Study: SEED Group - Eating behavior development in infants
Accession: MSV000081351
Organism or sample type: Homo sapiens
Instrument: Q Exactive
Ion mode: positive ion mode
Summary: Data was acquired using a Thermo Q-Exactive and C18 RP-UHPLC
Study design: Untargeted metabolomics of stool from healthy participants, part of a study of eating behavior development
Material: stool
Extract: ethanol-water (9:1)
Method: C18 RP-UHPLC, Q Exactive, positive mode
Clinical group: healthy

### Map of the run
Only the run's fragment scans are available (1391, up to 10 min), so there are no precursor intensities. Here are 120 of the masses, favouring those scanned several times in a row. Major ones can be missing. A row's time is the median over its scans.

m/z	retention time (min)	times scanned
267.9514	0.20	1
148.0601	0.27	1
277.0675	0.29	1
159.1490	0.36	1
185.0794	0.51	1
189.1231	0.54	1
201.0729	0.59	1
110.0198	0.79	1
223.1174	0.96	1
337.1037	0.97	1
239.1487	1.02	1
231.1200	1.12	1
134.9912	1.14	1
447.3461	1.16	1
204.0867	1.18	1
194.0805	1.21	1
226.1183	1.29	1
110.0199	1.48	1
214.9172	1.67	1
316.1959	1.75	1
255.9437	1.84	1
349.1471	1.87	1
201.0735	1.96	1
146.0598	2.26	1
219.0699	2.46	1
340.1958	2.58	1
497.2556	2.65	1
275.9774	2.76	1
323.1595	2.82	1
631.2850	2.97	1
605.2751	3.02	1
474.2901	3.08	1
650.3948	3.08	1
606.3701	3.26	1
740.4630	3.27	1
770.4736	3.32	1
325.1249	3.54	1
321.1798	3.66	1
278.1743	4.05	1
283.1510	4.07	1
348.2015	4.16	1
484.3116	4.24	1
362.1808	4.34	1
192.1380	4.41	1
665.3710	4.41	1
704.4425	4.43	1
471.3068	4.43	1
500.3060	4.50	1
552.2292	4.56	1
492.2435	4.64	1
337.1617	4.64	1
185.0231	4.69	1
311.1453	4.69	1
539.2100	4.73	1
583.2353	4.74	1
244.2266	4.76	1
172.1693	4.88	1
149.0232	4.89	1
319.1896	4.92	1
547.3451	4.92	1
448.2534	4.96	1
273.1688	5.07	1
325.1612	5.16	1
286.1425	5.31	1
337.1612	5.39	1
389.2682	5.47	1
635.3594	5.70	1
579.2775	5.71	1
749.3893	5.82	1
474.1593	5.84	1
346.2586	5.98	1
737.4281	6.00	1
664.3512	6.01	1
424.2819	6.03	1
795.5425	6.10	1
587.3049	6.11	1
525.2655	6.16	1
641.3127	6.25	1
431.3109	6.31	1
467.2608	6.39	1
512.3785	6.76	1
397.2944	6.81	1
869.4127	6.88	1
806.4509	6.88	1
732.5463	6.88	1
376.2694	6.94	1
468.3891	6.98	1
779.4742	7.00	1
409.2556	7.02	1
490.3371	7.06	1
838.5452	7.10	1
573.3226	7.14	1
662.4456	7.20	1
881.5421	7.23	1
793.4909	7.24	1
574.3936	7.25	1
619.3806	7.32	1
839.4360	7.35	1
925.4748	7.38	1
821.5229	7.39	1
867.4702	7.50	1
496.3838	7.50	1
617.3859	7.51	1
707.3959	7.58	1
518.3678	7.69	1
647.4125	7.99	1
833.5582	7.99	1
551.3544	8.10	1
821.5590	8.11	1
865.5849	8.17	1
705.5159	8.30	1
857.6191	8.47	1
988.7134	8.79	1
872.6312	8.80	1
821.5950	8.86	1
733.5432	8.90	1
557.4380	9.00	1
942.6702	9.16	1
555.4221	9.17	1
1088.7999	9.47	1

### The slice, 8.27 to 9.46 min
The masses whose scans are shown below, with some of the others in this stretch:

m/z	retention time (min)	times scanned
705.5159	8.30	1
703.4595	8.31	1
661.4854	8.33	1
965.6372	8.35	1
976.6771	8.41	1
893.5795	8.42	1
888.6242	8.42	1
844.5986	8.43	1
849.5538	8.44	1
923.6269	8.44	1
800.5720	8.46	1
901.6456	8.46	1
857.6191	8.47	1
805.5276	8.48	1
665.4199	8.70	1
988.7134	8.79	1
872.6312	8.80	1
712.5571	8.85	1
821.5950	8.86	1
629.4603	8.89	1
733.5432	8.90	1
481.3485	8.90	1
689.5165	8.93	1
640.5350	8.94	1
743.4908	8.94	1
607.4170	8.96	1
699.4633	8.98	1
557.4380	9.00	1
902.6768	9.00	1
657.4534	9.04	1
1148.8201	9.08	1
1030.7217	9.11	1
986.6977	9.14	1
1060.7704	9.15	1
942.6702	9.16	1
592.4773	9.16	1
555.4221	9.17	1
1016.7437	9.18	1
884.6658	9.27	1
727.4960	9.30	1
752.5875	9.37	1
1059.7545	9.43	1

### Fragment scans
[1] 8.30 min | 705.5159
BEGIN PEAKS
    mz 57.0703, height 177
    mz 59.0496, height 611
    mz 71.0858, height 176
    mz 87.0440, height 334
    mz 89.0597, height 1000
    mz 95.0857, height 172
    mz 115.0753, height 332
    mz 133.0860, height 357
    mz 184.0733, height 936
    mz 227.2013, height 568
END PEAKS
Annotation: By mass alone: 115.0753 C6H11O2+, 95.0857 C7H11+, 89.0597 C4H9O2+, 87.0440 C4H7O2+, 71.0858 C5H11+, 59.0496 C3H7O+, 57.0703 C4H9+. Commonly read as 89.0597 (polyethylene glycol unit), though other structures fit. Formula candidates: C37H74N2O8P+ 0.30. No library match.

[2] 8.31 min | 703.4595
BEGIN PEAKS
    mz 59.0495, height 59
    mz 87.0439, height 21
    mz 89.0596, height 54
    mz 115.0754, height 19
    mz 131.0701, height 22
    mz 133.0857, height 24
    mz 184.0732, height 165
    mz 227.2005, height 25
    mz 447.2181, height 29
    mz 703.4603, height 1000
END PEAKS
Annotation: By mass alone: 131.0701 C6H11O3+, 115.0754 C6H11O2+, 89.0596 C4H9O2+, 87.0439 C4H7O2+, 59.0495 C3H7O+. Commonly read as 89.0596 (polyethylene glycol unit), though other structures fit. Formula: undetermined. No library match.

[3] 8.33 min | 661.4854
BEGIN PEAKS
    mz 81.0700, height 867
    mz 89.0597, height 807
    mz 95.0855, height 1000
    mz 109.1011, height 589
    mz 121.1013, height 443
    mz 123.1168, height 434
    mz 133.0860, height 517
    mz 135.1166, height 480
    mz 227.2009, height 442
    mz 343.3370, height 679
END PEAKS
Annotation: Ion C34H70NaO10+, likely [M+Na]+ of C34H70O10; structure open. This ion alone may not settle the call. (p = 0.82).
Peak formulas, by exact mass: 81.0700 = C6H9+ | 95.0855 = C7H11+ | 109.1011 = C8H13+ | 121.1013 = C9H13+ | 123.1168 = C9H15+ | 135.1166 = C10H15+ | 227.2009 = C14H27O2+ | 343.3370 = C25H43+

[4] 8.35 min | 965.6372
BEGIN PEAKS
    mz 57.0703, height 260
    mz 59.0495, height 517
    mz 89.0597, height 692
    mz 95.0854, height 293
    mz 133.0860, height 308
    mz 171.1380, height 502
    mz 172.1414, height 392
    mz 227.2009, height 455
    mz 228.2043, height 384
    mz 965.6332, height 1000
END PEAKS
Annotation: By mass alone: 171.1380 C10H19O2+, 95.0854 C7H11+, 89.0597 C4H9O2+, 59.0495 C3H7O+, 57.0703 C4H9+. Commonly read as 89.0597 (polyethylene glycol unit), though other structures fit. Formula: undetermined. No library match.

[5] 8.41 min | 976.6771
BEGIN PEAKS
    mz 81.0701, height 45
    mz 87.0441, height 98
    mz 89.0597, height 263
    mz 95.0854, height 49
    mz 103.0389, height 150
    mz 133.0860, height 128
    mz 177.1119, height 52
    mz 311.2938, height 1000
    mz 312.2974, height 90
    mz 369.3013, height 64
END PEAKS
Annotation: By mass alone: 103.0389 C4H7O3+, 89.0597 C4H9O2+, 87.0441 C4H7O2+. Commonly read as 89.0597 (polyethylene glycol unit), though other structures fit. Formula: undetermined. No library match.

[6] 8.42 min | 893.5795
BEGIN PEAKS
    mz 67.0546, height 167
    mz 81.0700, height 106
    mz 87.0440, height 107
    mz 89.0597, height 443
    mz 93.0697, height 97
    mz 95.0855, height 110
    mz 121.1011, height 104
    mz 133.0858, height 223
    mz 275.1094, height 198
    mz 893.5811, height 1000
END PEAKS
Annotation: Tentatively CCCCCCCCCCCCCCCCCC(=O)OCCOCCOCCOCCOCCOCCOCCOCCOCCOCCOCCOCCOCC(=O)O or a related isomer (C44H86O16, [M+Na]+). (p = 0.62). Likely class: Carboxylic acids and derivatives. This ion alone may not settle the call.
Peak formulas, by exact mass: 67.0546 = C5H7+ | 81.0700 = C6H9+ | 87.0440 = C4H7O2+ | 89.0597 = C4H9O2+ | 93.0697 = C7H9+ | 95.0855 = C7H11+ | 121.1011 = C9H13+ | 275.1094 = C10H20NaO7+ | 893.5811 = C44H86NaO16+ (precursor)

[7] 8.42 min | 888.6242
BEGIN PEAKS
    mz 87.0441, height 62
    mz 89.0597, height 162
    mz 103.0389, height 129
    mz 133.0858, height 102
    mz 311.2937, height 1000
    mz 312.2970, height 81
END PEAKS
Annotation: Appears at about the same time as scan 6, and together they fit one molecule, C44H86O16, as [M+Na]+ there and [M+NH4]+ here. Tentatively CCCCCCCCCCCCCCCCCC(=O)OCCOCCOCCOCCOCCOCCOCCOCCOCCOCCOCCOCCOCC(=O)O or a related isomer (C44H86O16, [M+NH4]+). (p = 0.68). Likely class: Carboxylic acids and derivatives.
Peak formulas, by exact mass: 87.0441 = C4H7O2+ | 89.0597 = C4H9O2+ | 103.0389 = C4H7O3+ | 311.2937 = C20H39O2+

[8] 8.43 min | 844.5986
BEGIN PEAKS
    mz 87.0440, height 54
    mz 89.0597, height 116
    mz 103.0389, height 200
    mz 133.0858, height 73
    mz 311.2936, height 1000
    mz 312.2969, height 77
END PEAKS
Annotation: Tentatively CCCCCCCCCCCCCCCCCC(=O)OCCOCCOCCOCCOCCOCCOCCOCCOCCOCCOCCOCC(=O)O or a related isomer (C42H82O15, [M+NH4]+). (p = 0.69). Likely class: Carboxylic acids and derivatives.
Peak formulas, by exact mass: 87.0440 = C4H7O2+ | 89.0597 = C4H9O2+ | 103.0389 = C4H7O3+ | 311.2936 = C20H39O2+

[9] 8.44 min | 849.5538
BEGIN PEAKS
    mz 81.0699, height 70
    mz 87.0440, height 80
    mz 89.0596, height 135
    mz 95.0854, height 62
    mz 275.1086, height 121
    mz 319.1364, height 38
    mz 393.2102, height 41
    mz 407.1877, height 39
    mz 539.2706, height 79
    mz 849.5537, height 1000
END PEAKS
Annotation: Comes out with scan 8, and together they fit one molecule, C42H82O15, as [M+NH4]+ there and [M+Na]+ here. So this ion is probably C42H82NaO15+.
Candidates for C42H82O15 [M+Na]+, with the chance of each: CCCCCCCCCCCCCCCCCC(=O)OCCOCCOCCOCCOCCOCCOCCOCCOCCOCCOCCOCC(=O)O: 49% | something else: 51%
Peak formulas, by exact mass: 81.0699 = C6H9+ | 87.0440 = C4H7O2+ | 89.0596 = C4H9O2+ | 95.0854 = C7H11+ | 275.1086 = C10H20NaO7+ | 319.1364 = C12H24NaO8+ | 407.1877 = C16H32NaO10+ | 539.2706 = C24H43O13+ | 849.5537 = C42H82NaO15+ (precursor)

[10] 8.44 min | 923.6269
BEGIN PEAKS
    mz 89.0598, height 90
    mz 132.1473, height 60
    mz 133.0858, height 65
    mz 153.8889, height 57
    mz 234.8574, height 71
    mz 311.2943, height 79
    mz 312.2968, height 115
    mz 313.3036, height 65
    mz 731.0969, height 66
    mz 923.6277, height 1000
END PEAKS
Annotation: Best ion formula, uncertain: C46H92NaO16+. This scan alone may not settle the call.

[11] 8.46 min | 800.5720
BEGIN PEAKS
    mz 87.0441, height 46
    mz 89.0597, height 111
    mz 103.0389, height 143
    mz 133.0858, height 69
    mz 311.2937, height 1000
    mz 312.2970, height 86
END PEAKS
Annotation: Likely CCCCCCCCCCCCCCCCCC(=O)OCCOCCOCCOCCOCCOCCOCCOCCOCCOCCOCC(=O)O or a close isomer (C40H78O14, [M+NH4]+). (p = 0.74). Likely class: Carboxylic acids and derivatives.
Peak formulas, by exact mass: 87.0441 = C4H7O2+ | 89.0597 = C4H9O2+ | 103.0389 = C4H7O3+ | 311.2937 = C20H39O2+

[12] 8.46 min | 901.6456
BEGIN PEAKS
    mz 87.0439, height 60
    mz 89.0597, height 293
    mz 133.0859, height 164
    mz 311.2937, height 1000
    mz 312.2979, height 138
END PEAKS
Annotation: Best ion formula, uncertain: C46H93O16+. (p = 0.62).
Candidates for C46H92O16 [M+H]+, with the chance of each: CCCCCCCCCCCCCCCCCC(=O)OCCOCCOCCOCCOCCOCCOCCOCCOCCOCCOCCOCCOCCOCCO: 49% | something else: 51%
Peak formulas, by exact mass: 87.0439 = C4H7O2+ | 89.0597 = C4H9O2+ | 311.2937 = C20H39O2+

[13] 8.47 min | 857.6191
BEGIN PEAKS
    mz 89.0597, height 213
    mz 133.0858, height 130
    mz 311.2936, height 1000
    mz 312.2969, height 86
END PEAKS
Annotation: Best ion formula, uncertain: C44H89O15+. (p = 0.73).
Peak formulas, by exact mass: 89.0597 = C4H9O2+ | 311.2936 = C20H39O2+

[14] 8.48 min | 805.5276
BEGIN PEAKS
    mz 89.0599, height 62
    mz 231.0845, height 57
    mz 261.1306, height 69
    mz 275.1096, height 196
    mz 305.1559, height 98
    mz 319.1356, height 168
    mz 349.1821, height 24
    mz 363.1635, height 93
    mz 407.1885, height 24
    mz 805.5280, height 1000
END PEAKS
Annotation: Comes out with scan 11, and the two masses fit one molecule, C40H78O14, as [M+NH4]+ there and [M+Na]+ here. So this ion is probably C40H78NaO14+.
Candidates for C40H78O14 [M+Na]+, with the chance of each: CCCCCCCCCCCCCCCCCC(=O)OCCOCCOCCOCCOCCOCCOCCOCCOCCOCCOCC(=O)O: 26% | something else: 74%
Peak formulas, by exact mass: 89.0599 = C4H9O2+ | 231.0845 = C8H16NaO6+ | 261.1306 = C10H22NaO6+ | 275.1096 = C10H20NaO7+ | 305.1559 = C12H26NaO7+ | 319.1356 = C12H24NaO8+ | 349.1821 = C14H30NaO8+ | 407.1885 = C16H32NaO10+ | 805.5280 = C40H78NaO14+ (precursor)

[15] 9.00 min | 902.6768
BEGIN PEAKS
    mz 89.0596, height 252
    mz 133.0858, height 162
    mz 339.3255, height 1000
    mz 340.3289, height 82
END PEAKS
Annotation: Tentatively CCCCCCCCCCCCCCCCCCCC(=O)OCCOCCOCCOCCOCCOCCOCCOCCOCCOCCOCCOCCOCCO or a related isomer (C46H92O15, [M+NH4]+). (p = 0.68).
Peak formulas, by exact mass: 89.0596 = C4H9O2+ | 339.3255 = C22H43O2+

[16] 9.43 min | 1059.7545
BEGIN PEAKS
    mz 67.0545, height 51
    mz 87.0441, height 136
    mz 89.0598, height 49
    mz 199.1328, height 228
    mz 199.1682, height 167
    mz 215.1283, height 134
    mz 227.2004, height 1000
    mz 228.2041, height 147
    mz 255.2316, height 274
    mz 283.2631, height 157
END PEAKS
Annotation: By mass alone: 87.0441 C4H7O2+, 67.0545 C5H7+. Formula: undetermined. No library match.

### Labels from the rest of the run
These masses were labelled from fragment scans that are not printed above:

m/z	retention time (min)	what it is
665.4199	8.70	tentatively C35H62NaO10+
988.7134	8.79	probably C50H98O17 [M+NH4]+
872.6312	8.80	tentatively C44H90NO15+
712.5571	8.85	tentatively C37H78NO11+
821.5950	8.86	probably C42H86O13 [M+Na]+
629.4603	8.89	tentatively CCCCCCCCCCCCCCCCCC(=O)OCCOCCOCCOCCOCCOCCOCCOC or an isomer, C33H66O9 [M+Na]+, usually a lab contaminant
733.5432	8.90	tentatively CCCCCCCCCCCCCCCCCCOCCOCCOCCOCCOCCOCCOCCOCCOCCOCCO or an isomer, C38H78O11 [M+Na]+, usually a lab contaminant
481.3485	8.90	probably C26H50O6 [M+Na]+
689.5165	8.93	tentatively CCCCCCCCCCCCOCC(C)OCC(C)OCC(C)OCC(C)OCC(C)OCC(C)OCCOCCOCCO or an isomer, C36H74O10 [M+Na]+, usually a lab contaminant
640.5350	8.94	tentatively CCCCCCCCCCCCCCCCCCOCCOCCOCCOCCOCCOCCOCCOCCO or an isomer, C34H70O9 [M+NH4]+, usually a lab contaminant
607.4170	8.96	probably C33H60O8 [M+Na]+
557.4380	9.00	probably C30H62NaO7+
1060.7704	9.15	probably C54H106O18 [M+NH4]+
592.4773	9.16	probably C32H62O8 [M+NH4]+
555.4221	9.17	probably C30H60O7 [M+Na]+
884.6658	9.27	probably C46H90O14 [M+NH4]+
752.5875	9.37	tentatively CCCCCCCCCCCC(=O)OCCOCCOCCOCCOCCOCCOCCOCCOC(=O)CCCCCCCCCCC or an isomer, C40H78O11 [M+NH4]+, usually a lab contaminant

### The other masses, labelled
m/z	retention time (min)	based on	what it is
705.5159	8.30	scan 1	not assigned
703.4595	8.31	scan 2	not assigned
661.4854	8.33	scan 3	probably C34H70O10 [M+Na]+
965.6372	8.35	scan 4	not assigned
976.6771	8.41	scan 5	not assigned
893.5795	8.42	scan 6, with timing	probably [M+Na]+ of the molecule that gives 888.6242 (C44H86O16), usually a lab contaminant
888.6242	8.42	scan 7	tentatively CCCCCCCCCCCCCCCCCC(=O)OCCOCCOCCOCCOCCOCCOCCOCCOCCOCCOCCOCCOCC(=O)O or an isomer, C44H86O16 [M+NH4]+, usually a lab contaminant
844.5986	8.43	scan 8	tentatively CCCCCCCCCCCCCCCCCC(=O)OCCOCCOCCOCCOCCOCCOCCOCCOCCOCCOCCOCC(=O)O or an isomer, C42H82O15 [M+NH4]+, usually a lab contaminant
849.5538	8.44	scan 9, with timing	probably [M+Na]+ of the molecule that gives 844.5986 (C42H82O15), usually a lab contaminant
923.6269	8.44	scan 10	tentatively C46H92NaO16+
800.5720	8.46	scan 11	likely CCCCCCCCCCCCCCCCCC(=O)OCCOCCOCCOCCOCCOCCOCCOCCOCCOCCOCC(=O)O or an isomer, C40H78O14 [M+NH4]+, usually a lab contaminant
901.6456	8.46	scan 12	tentatively C46H93O16+
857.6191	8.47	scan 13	tentatively C44H89O15+
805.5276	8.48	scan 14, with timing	probably [M+Na]+ of the molecule that gives 800.5720 (C40H78O14), usually a lab contaminant
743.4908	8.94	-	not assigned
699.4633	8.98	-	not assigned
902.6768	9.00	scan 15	tentatively CCCCCCCCCCCCCCCCCCCC(=O)OCCOCCOCCOCCOCCOCCOCCOCCOCCOCCOCCOCCOCCO or an isomer, C46H92O15 [M+NH4]+, usually a lab contaminant
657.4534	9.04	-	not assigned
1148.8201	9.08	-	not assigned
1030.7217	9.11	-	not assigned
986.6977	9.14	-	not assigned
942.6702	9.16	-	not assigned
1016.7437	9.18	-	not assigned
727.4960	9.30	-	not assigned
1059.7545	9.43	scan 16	not assigned

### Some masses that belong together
- At 8.42 min, 2 masses probably come from one molecule, tentatively CCCCCCCCCCCCCCCCCC(=O)OCCOCCOCCOCCOCCOCCOCCOCCOCCOCCOCCOCCOCC(=O)O or an isomer (C44H86O16), usually a lab contaminant: 888.6242 [M+NH4]+ and 893.5795 [M+Na]+.
- At 8.43 min, 2 masses probably come from one molecule, tentatively CCCCCCCCCCCCCCCCCC(=O)OCCOCCOCCOCCOCCOCCOCCOCCOCCOCCOCCOCC(=O)O or an isomer (C42H82O15), usually a lab contaminant: 844.5986 [M+NH4]+ and 849.5538 [M+Na]+.
- At 8.46 min, 2 masses probably come from one molecule, likely CCCCCCCCCCCCCCCCCC(=O)OCCOCCOCCOCCOCCOCCOCCOCCOCCOCCOCC(=O)O or an isomer (C40H78O14), usually a lab contaminant: 800.5720 [M+NH4]+ and 805.5276 [M+Na]+.